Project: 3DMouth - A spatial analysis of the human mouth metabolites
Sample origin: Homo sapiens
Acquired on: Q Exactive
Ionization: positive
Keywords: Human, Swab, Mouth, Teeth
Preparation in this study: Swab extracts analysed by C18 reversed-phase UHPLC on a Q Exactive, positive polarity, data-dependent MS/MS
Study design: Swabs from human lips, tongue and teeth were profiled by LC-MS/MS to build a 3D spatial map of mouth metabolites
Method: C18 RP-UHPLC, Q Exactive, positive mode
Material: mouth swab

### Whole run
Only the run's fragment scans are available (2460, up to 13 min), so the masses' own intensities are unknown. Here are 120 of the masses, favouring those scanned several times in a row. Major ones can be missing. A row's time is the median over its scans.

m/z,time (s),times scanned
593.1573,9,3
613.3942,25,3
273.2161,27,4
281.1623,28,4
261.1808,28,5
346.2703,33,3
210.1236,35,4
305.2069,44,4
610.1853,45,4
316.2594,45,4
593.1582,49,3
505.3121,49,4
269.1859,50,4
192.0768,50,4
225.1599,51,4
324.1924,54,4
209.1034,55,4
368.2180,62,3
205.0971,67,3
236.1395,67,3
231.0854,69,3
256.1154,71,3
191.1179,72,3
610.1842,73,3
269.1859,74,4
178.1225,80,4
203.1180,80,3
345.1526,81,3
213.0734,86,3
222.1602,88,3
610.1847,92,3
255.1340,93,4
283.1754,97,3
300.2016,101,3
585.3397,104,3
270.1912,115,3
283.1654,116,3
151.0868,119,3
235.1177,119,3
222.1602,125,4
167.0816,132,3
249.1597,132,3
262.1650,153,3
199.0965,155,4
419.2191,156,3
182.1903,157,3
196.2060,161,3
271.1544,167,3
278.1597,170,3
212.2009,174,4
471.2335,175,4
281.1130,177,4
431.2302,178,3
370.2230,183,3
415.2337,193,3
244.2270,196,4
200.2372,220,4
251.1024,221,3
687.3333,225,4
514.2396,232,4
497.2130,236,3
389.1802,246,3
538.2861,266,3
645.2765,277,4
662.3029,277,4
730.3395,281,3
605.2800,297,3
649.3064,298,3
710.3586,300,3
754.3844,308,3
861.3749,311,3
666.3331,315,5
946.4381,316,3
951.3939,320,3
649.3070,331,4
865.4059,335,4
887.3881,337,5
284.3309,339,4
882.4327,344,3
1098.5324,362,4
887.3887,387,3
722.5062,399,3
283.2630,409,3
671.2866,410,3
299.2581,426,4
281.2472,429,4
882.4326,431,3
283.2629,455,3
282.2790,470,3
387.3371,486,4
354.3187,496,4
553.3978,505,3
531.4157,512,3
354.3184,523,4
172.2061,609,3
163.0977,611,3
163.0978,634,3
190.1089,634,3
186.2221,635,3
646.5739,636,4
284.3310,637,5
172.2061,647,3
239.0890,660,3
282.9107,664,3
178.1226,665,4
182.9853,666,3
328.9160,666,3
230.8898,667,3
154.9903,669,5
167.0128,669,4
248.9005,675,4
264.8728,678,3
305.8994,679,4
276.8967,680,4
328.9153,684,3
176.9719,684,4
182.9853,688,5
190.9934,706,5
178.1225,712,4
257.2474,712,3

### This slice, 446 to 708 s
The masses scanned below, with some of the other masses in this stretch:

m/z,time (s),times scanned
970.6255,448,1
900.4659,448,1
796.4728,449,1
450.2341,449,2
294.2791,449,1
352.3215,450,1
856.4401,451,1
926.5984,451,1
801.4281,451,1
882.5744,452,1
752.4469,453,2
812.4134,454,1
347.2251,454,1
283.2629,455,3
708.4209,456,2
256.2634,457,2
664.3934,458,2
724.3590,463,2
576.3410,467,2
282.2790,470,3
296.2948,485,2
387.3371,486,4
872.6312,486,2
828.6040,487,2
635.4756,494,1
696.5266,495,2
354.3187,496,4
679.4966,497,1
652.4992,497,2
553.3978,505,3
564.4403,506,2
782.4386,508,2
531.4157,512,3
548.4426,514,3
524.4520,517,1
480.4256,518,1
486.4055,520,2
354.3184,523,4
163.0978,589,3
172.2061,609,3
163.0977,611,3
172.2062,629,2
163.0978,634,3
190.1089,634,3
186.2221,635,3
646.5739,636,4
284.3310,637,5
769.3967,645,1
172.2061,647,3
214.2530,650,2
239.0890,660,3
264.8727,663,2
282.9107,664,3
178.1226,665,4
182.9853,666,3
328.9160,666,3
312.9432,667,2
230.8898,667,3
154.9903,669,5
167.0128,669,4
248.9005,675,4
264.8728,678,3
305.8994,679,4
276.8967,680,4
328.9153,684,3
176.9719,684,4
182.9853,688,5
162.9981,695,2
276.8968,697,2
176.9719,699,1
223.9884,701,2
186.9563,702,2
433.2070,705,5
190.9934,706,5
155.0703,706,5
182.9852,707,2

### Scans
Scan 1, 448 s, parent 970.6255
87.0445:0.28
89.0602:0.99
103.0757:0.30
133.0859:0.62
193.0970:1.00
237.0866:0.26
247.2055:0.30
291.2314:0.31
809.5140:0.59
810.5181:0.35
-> Fragments with one fitting formula: 89.0602 C4H9O2+, 87.0445 C4H7O2+.

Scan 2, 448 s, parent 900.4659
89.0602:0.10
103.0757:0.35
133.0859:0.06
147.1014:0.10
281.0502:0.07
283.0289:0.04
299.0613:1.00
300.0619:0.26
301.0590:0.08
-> Reads as siloxane background ion.

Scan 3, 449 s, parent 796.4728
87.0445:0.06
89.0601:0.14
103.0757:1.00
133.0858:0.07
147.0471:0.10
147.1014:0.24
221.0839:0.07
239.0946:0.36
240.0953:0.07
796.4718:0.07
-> Fragments with one fitting formula: 89.0601 C4H9O2+, 87.0445 C4H7O2+.

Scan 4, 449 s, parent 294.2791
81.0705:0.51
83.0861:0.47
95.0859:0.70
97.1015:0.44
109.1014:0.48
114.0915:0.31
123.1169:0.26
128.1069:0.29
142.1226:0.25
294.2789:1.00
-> Likely the lipid FA 18:2 amide of methylamine (C19H35NO, [M+H]+).
Peaks:
- m/z 81.0705 C6H9+
- m/z 83.0861 C6H11+
- m/z 95.0859 C7H11+
- m/z 97.1015 C7H13+
- m/z 109.1014 C8H13+
- m/z 114.0915 C6H12NO+
- m/z 123.1169 C9H15+
- m/z 128.1069 C7H14NO+
- m/z 142.1226 C8H16NO+
- m/z 294.2789 precursor

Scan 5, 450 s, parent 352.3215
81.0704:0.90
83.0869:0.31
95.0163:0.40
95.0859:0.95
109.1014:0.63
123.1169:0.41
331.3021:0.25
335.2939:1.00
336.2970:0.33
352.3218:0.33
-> Tentatively the lipid FA 22:3 (C22H38O2, [M+NH4]+).
Peaks:
- m/z 81.0704 C6H9+
- m/z 83.0869 C6H11+
- m/z 95.0859 C7H11+
- m/z 109.1014 C8H13+
- m/z 123.1169 C9H15+
- m/z 335.2939 C22H39O2+ loss of NH3
- m/z 352.3218 precursor

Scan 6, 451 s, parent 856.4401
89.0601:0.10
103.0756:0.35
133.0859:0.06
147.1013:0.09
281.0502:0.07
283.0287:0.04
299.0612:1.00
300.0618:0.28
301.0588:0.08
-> Reads as siloxane background ion.

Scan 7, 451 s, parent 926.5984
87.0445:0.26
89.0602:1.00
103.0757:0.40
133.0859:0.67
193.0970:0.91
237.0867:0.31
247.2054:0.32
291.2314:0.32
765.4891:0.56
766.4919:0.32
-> Fragments with one fitting formula: 89.0602 C4H9O2+, 87.0445 C4H7O2+.

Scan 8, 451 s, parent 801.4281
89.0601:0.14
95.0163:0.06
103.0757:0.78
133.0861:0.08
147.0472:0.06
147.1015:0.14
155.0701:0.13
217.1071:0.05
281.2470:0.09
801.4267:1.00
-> Tentative composition C40H65O16+. This spectrum alone may not be enough to confirm it.
Peaks:
- m/z 89.0601 C4H9O2+
- m/z 103.0757 C5H11O2+
- m/z 133.0861 C6H13O3+
- m/z 147.1015 C7H15O3+
- m/z 217.1071 C10H17O5+
- m/z 281.2470 C18H33O2+
- m/z 801.4267 precursor
Possible structures (probability):
- (AA-BD)2 cylic, O=C1CCCCC(=O)OCCCCOC(=O)CCCCC(=O)OCCCCO1 as [2M+H]+: 0.09
- O=C1CCCCC(=O)OCCCCOC(=O)CCCCC(=O)OCCCCOC(=O)CCCCC(=O)OCCCCOC(=O)CCCCC(=O)OCCCCO1 as [M+H]+: 0.06
- none of these: 0.85

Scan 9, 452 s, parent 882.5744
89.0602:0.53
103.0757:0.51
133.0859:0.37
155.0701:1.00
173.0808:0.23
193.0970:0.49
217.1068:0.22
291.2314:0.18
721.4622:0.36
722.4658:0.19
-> Tentative composition C44H84NO16+.
Peaks:
- m/z 89.0602 C4H9O2+
- m/z 103.0757 C5H11O2+
- m/z 133.0859 C6H13O3+
- m/z 173.0808 C8H13O4+
- m/z 217.1068 C10H17O5+
- m/z 291.2314 C19H31O2+
- m/z 721.4622 C33H69O16+
- m/z 722.4658 C36H68NO13+

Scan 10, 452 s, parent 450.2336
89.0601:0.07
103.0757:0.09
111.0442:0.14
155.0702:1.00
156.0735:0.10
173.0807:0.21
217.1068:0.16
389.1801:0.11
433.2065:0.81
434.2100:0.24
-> [M+NH4]+ of C20H32O10, probably 1,4,7,14,17,20-hexaoxacyclohexacosane-8,13,21,26-tetrone, O=C1CCCCC(=O)OCCOCCOC(=O)CCCCC(=O)OCCOCCO1. Likely class: Carboxylic acids and derivatives.
Peaks:
- m/z 89.0601 C4H9O2+
- m/z 103.0757 C5H11O2+
- m/z 111.0442 C6H7O2+
- m/z 173.0807 C8H13O4+
- m/z 217.1068 C10H17O5+
- m/z 389.1801 C18H29O9+ loss of C2H7NO
- m/z 433.2065 C20H33O10+ loss of NH3
Possible structures for C20H32O10 [M+NH4]+ (probability):
- 1,4,7,14,17,20-hexaoxacyclohexacosane-8,13,21,26-tetrone, O=C1CCCCC(=O)OCCOCCOC(=O)CCCCC(=O)OCCOCCO1: 0.74
- none of these: 0.26

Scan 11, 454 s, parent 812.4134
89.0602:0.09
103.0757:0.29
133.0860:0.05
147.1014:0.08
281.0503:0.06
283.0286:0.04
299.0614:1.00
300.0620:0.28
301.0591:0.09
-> Reads as siloxane background ion.

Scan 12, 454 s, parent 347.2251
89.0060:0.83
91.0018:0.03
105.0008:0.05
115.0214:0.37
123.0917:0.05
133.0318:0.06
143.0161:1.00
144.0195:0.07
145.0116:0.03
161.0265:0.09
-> [M+H]+ of C18H34O4S; a weak lead is 3-(3-dodecoxy-3-oxopropyl)sulfanylpropanoic acid, CCCCCCCCCCCCOC(=O)CCSCCC(=O)O or something close to it.
Peaks:
- m/z 89.0060 C3H5OS+
- m/z 105.0008 C3H5O2S+
- m/z 115.0214 C5H7OS+
- m/z 133.0318 C5H9O2S+
- m/z 143.0161 C6H7O2S+
- m/z 161.0265 C6H9O3S+

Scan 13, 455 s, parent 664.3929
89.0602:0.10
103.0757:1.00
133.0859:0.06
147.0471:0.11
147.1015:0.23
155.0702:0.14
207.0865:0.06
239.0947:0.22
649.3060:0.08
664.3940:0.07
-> Fragments with one fitting formula: 89.0602 C4H9O2+. Ranked ion formulas (unconfirmed): C32H58NO13+, score 0.18.

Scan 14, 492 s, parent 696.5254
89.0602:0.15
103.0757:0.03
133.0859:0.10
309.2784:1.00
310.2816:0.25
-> [M+NH4]+ of C36H70O11; a weak lead is CCCCCCCCC=CCCCCCCCC(=O)OCCOCCOCCOCCOCCOCCOCCOCCOCCO or something close to it. Likely class: Fatty Acyls.
Peaks:
- m/z 89.0602 C4H9O2+
- m/z 133.0859 C6H13O3+
- m/z 309.2784 C20H37O2+

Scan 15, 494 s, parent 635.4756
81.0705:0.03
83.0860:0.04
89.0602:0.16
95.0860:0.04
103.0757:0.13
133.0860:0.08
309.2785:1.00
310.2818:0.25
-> [M+H]+ of C34H66O10; a weak lead is CCCCCCCCC=CCCCCCCCC(=O)OCCOCCOCCOCCOCCOCCOCCOCCO or something close to it. Likely class: Fatty Acyls.
Peaks:
- m/z 103.0757 C5H11O2+
- m/z 309.2785 C20H37O2+

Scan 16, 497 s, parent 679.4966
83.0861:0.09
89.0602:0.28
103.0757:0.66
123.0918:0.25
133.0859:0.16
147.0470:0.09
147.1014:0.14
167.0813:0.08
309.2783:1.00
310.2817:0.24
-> Comes out with scan 14, and together they fit one molecule, C36H70O11, as [M+NH4]+ there and [M+H]+ here. The ion is then C36H71O11+.
Peaks:
- m/z 83.0861 C6H11+
- m/z 89.0602 C4H9O2+
- m/z 103.0757 C5H11O2+
- m/z 133.0859 C6H13O3+
- m/z 147.1014 C7H15O3+
- m/z 309.2783 C20H37O2+
Possible structures for C36H70O11 [M+H]+ (probability):
- CCCCCCCCC=CCCCCCCCC(=O)OCCOCCOCCOCCOCCOCCOCCOCCOCCO: 0.20
- none of these: 0.80

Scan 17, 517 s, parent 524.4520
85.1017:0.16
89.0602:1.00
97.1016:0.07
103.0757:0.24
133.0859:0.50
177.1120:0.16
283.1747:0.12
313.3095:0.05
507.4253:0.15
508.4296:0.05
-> [M+NH4]+ of C28H58O7; a weak lead is CCCCCCCCCCCCCCCCOCCOCCOCCOCCOCCOCCO or something close to it. Likely class: Organooxygen compounds.
Peaks:
- m/z 85.1017 C6H13+
- m/z 97.1016 C7H13+
- m/z 103.0757 C5H11O2+
- m/z 283.1747 C12H27O7+
- m/z 507.4253 C28H59O7+ loss of NH3

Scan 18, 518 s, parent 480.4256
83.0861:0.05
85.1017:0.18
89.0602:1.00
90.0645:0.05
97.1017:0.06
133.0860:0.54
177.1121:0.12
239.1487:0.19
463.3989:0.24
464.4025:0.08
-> [M+NH4]+ of C26H54O6; a weak lead is 2-[2-[2-[2-(2-hexadecoxyethoxy)ethoxy]ethoxy]ethoxy]ethanol, CCCCCCCCCCCCCCCCOCCOCCOCCOCCOCCO or something close to it. Likely class: Organooxygen compounds.
Peaks:
- m/z 83.0861 C6H11+
- m/z 85.1017 C6H13+
- m/z 97.1017 C7H13+
- m/z 239.1487 C10H23O6+
- m/z 463.3989 C26H55O6+ loss of NH3

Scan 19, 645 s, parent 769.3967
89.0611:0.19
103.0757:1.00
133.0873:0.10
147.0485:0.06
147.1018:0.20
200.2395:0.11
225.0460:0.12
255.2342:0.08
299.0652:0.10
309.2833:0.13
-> Fragments with one fitting formula: 89.0611 C4H9O2+.

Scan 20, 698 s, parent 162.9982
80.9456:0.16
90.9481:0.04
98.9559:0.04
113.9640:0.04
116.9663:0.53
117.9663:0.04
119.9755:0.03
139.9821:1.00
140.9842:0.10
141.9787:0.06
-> Reads as inorganic or metal-containing ion.

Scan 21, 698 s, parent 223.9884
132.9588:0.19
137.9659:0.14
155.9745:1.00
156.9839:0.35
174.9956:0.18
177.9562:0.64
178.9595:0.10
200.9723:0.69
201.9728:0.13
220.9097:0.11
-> Reads as inorganic or metal-containing ion.

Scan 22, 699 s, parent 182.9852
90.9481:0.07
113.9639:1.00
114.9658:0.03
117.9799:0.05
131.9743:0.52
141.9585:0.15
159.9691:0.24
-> Reads as inorganic or metal-containing ion.

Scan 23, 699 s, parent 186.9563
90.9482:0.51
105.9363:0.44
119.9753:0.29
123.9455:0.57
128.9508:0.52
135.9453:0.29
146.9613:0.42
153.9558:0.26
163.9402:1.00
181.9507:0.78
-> Reads as inorganic or metal-containing ion.

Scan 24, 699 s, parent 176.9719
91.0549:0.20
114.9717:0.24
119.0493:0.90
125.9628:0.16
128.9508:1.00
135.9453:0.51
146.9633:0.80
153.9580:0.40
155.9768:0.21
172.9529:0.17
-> Reads as inorganic or metal-containing ion.

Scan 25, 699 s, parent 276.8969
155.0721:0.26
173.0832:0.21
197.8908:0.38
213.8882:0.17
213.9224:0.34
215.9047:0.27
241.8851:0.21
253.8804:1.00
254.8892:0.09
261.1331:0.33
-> Reads as inorganic or metal-containing ion.

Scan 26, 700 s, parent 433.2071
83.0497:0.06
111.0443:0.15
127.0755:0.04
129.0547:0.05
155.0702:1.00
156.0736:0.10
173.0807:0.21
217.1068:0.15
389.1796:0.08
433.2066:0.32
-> [M+H]+ of C20H32O10; best candidate, uncertain: 1,4,7,14,17,20-hexaoxacyclohexacosane-8,13,21,26-tetrone, O=C1CCCCC(=O)OCCOCCOC(=O)CCCCC(=O)OCCOCCO1. Likely class: Carboxylic acids and derivatives.
Peaks:
- m/z 83.0497 C5H7O+
- m/z 111.0443 C6H7O2+
- m/z 127.0755 C7H11O2+
- m/z 129.0547 C6H9O3+
- m/z 173.0807 C8H13O4+
- m/z 217.1068 C10H17O5+
- m/z 389.1796 C18H29O9+ loss of C2H4O
- m/z 433.2066 precursor
Possible structures for C20H32O10 [M+H]+ (probability):
- 1,4,7,14,17,20-hexaoxacyclohexacosane-8,13,21,26-tetrone, O=C1CCCCC(=O)OCCOCCOC(=O)CCCCC(=O)OCCOCCO1: 0.67
- none of these: 0.33

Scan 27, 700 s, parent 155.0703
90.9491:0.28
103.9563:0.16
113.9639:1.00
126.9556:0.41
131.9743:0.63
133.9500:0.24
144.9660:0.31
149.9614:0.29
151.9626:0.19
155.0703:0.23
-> Tentative composition C8H11O3+. May be an in-source fragment. Some main peaks are unassigned, so the spectrum may be mixed.

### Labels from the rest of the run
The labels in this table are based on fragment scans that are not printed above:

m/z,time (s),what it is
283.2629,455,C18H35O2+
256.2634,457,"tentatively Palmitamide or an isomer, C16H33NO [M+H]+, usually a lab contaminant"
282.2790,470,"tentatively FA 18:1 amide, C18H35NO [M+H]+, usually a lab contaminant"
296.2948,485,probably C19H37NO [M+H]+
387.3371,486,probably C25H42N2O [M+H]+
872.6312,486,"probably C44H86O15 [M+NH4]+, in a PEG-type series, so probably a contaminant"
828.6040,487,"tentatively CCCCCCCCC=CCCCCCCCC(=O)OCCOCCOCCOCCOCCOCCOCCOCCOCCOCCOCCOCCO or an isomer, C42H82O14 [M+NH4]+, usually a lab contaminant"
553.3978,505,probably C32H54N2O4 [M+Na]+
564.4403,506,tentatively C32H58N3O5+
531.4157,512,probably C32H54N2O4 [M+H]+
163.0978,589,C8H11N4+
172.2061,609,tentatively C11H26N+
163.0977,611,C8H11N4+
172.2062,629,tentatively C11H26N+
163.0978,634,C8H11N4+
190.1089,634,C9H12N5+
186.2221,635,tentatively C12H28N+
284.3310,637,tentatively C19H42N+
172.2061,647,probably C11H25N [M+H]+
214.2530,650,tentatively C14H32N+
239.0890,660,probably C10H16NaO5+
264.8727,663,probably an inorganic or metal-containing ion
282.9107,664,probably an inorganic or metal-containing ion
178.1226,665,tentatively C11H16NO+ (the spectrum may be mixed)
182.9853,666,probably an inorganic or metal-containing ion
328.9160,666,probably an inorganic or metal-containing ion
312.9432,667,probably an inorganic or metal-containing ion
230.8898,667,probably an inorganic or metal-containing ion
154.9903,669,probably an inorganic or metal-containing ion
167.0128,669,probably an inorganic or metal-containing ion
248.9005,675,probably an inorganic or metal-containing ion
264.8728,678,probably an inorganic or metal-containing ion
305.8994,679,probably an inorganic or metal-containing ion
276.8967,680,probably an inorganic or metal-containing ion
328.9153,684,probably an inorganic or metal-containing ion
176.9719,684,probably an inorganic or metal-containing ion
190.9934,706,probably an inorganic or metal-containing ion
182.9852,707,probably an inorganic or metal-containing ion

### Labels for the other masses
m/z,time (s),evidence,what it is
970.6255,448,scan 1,unknown
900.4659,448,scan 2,"probably a siloxane background ion, in a PEG-type series, so probably a contaminant"
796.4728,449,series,"probably an ethoxylated polymer, one of a series with steps of C2H4O"
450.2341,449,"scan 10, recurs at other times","likely 1,4,7,14,17,20-hexaoxacyclohexacosane-8,13,21,26-tetrone, C20H32O10 [M+NH4]+, usually a lab contaminant (perhaps background, or a peak's tail)"
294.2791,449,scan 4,"likely FA 18:2 amide of methylamine, C19H35NO [M+H]+"
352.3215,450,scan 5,"tentatively FA 22:3, C22H38O2 [M+NH4]+"
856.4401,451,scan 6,"probably a siloxane background ion, in a PEG-type series, so probably a contaminant"
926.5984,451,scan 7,unknown
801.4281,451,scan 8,tentatively C40H65O16+
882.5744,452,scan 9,tentatively C44H84NO16+
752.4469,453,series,"probably an ethoxylated polymer, one of a series with steps of C2H4O"
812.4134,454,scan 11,"probably a siloxane background ion, in a PEG-type series, so probably a contaminant"
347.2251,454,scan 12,"tentatively 3-(3-dodecoxy-3-oxopropyl)sulfanylpropanoic acid or an isomer, C18H34O4S [M+H]+, usually a lab contaminant"
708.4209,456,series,"probably an ethoxylated polymer, one of a series with steps of C2H4O"
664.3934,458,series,"probably an ethoxylated polymer, one of a series with steps of C2H4O"
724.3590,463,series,"probably an ethoxylated polymer, one of a series with steps of C2H4O"
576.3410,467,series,"probably an ethoxylated polymer, one of a series with steps of C2H4O"
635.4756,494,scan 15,"tentatively CCCCCCCCC=CCCCCCCCC(=O)OCCOCCOCCOCCOCCOCCOCCOCCO or an isomer, C34H66O10 [M+H]+, usually a lab contaminant"
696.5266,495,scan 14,"tentatively CCCCCCCCC=CCCCCCCCC(=O)OCCOCCOCCOCCOCCOCCOCCOCCOCCO or an isomer, C36H70O11 [M+NH4]+, usually a lab contaminant"
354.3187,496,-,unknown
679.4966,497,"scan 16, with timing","probably [M+H]+ of the molecule that gives 696.5266 (C36H70O11), usually a lab contaminant"
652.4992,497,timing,"probably [M+NH4]+ of the molecule that gives 635.4756 (C34H66O10), usually a lab contaminant"
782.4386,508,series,"probably an ethoxylated polymer, one of a series with steps of C2H4O"
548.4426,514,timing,probably [M+NH4]+ of the molecule that gives 531.4157 (C32H54N2O4)
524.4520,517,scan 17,"tentatively CCCCCCCCCCCCCCCCOCCOCCOCCOCCOCCOCCO or an isomer, C28H58O7 [M+NH4]+, usually a lab contaminant"
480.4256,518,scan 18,"tentatively 2-[2-[2-[2-(2-hexadecoxyethoxy)ethoxy]ethoxy]ethoxy]ethanol or an isomer, C26H54O6 [M+NH4]+, usually a lab contaminant"
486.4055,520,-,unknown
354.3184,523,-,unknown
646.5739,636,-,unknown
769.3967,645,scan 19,unknown
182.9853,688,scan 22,probably an inorganic or metal-containing ion
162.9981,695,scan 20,probably an inorganic or metal-containing ion
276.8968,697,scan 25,probably an inorganic or metal-containing ion
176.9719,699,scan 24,probably an inorganic or metal-containing ion
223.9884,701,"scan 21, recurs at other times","probably an inorganic or metal-containing ion (perhaps background, or a peak's tail)"
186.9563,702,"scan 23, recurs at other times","probably an inorganic or metal-containing ion (perhaps background, or a peak's tail)"
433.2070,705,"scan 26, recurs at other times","tentatively 1,4,7,14,17,20-hexaoxacyclohexacosane-8,13,21,26-tetrone, C20H32O10 [M+H]+, usually a lab contaminant (perhaps background, or a peak's tail)"
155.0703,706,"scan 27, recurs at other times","tentatively C8H11O3+ (the spectrum may be mixed) (perhaps background, or a peak's tail)"

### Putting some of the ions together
- At 494 s, 2 masses probably come from one molecule, tentatively CCCCCCCCC=CCCCCCCCC(=O)OCCOCCOCCOCCOCCOCCOCCOCCO or an isomer (C34H66O10), usually a lab contaminant: 635.4756 [M+H]+ and 652.4992 [M+NH4]+.
- At 495 s, 2 masses probably come from one molecule, tentatively CCCCCCCCC=CCCCCCCCC(=O)OCCOCCOCCOCCOCCOCCOCCOCCOCCO or an isomer (C36H70O11), usually a lab contaminant: 696.5266 [M+NH4]+ and 679.4966 [M+H]+.
- At 512 s, 2 masses probably come from one molecule, C32H54N2O4: 531.4157 [M+H]+ and 548.4426 [M+NH4]+.